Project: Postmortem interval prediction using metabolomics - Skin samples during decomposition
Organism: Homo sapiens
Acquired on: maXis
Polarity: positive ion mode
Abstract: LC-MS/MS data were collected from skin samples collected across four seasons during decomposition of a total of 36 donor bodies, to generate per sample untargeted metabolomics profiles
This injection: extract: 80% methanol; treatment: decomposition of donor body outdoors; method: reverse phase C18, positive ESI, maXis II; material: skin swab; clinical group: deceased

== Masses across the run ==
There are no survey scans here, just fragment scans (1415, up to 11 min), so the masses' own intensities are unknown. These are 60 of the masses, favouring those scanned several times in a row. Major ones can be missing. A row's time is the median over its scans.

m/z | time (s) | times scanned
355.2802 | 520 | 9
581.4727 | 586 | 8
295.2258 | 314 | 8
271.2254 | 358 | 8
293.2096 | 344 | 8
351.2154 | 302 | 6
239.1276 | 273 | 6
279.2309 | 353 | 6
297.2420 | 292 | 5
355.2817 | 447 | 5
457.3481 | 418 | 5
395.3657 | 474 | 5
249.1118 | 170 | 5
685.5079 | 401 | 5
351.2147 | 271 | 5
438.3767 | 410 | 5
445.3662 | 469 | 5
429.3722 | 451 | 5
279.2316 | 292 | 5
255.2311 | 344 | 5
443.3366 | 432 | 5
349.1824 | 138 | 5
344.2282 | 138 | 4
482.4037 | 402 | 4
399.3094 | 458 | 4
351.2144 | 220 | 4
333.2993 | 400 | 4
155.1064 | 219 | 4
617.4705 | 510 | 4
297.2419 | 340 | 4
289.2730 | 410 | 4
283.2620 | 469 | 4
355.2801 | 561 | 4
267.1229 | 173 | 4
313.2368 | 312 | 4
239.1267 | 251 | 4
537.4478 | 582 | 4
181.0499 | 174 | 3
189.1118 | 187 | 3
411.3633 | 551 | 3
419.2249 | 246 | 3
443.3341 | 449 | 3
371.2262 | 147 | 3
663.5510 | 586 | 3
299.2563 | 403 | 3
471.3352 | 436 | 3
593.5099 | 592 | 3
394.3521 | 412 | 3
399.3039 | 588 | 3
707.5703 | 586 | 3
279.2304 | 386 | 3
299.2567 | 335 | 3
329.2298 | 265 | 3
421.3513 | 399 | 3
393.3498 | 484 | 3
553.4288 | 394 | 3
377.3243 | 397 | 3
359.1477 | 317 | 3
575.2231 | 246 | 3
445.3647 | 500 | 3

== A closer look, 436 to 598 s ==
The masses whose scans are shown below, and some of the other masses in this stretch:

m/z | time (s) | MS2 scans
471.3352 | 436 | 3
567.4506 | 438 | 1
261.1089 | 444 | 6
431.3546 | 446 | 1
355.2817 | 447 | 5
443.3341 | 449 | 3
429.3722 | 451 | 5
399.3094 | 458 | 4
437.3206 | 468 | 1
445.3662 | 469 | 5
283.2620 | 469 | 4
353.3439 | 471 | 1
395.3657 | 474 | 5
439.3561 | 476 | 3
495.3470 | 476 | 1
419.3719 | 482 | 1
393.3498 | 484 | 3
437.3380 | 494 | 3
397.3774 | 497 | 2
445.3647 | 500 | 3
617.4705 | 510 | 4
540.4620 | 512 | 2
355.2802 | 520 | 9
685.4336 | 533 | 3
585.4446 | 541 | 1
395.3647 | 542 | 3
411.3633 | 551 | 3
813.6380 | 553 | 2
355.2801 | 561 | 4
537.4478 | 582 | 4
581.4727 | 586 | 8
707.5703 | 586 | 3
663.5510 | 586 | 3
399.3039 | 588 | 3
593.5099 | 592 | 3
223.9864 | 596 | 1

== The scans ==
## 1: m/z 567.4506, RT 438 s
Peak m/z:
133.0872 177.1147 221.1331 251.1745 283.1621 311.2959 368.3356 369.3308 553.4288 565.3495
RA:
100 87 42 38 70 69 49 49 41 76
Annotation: No confident match or formula.

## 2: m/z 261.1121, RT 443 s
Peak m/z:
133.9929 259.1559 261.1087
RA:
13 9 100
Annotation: Composition C13H18NaO4+; not identified further. Another ion of the same compound would help confirm this.

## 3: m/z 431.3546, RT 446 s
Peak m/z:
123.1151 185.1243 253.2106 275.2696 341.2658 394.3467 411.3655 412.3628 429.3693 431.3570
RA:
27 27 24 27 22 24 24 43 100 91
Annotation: Not annotated.

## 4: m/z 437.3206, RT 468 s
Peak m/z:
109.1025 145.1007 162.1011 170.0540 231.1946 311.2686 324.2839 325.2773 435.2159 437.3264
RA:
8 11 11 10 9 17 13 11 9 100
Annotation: Low-mass fragments fit 109.1025 C8H13+.

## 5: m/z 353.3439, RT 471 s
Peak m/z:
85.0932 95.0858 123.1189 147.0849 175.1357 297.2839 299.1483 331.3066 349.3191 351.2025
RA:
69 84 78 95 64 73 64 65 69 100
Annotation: Neutral losses: C4H8 to 297.2839.

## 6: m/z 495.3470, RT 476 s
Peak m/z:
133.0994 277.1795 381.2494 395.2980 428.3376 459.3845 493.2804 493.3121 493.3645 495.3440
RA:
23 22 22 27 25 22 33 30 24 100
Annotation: No annotation.

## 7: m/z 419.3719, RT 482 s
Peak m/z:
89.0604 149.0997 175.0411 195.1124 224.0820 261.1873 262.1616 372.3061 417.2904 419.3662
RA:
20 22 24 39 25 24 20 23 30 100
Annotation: Low-mass fragments fit 89.0604 C4H9O2+. Commonly read as 89.0604 (polyethylene glycol unit), though other structures fit.

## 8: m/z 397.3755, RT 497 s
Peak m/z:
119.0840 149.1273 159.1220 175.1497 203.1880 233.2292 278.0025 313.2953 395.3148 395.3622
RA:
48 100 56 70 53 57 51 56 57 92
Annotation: Low-mass fragments fit 149.1273 C6H17N2O2+.

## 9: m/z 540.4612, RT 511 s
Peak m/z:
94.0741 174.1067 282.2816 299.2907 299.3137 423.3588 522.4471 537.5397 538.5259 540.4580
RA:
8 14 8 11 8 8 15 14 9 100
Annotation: Tentative composition C32H62NO5+.

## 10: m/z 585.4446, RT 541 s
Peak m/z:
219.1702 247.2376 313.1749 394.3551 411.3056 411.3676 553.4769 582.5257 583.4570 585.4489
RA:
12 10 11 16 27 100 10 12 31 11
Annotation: Tentative composition C35H62NaO5+. Another ion of the same compound would help confirm this. Much of the strong signal is not assigned to this ion.

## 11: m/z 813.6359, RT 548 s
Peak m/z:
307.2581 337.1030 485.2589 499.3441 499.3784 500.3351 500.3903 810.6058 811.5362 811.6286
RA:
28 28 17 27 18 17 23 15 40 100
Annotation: Tentative composition C42H89N2O12+. Another ion of the same compound would help confirm this.

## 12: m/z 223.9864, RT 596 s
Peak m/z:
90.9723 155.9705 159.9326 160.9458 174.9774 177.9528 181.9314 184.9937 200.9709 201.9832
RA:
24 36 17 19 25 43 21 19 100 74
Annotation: Likely inorganic or metal-containing ion. A better scan would help confirm this. Confidence 0.75.

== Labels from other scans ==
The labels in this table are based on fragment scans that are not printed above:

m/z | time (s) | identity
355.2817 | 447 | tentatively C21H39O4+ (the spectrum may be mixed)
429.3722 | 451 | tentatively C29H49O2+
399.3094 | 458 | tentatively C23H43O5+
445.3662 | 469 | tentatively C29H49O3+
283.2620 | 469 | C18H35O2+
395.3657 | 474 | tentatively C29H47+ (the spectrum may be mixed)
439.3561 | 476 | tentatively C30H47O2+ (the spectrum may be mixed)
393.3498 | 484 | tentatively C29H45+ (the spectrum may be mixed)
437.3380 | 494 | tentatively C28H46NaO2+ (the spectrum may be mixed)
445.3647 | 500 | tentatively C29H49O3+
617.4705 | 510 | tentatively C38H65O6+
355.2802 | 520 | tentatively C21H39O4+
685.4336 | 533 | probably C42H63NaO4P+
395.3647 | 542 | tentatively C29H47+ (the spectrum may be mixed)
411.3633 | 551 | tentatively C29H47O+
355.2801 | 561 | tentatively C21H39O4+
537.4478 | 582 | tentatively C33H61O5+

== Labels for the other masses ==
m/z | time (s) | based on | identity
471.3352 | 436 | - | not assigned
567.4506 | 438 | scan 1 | not assigned
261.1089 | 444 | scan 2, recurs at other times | probably C13H18NaO4+ (perhaps background, or a peak's tail)
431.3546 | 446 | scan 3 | not assigned
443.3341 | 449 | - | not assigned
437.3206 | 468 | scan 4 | not assigned
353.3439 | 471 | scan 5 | not assigned
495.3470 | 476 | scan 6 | not assigned
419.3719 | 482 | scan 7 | not assigned
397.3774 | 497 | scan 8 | not assigned
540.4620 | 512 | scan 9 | tentatively C32H62NO5+
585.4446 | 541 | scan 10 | tentatively C35H62NaO5+ (the spectrum may be mixed)
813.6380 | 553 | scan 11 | tentatively C42H89N2O12+
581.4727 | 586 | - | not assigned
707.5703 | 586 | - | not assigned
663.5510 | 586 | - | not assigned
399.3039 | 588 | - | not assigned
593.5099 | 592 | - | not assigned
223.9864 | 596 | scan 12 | probably an inorganic or metal-containing ion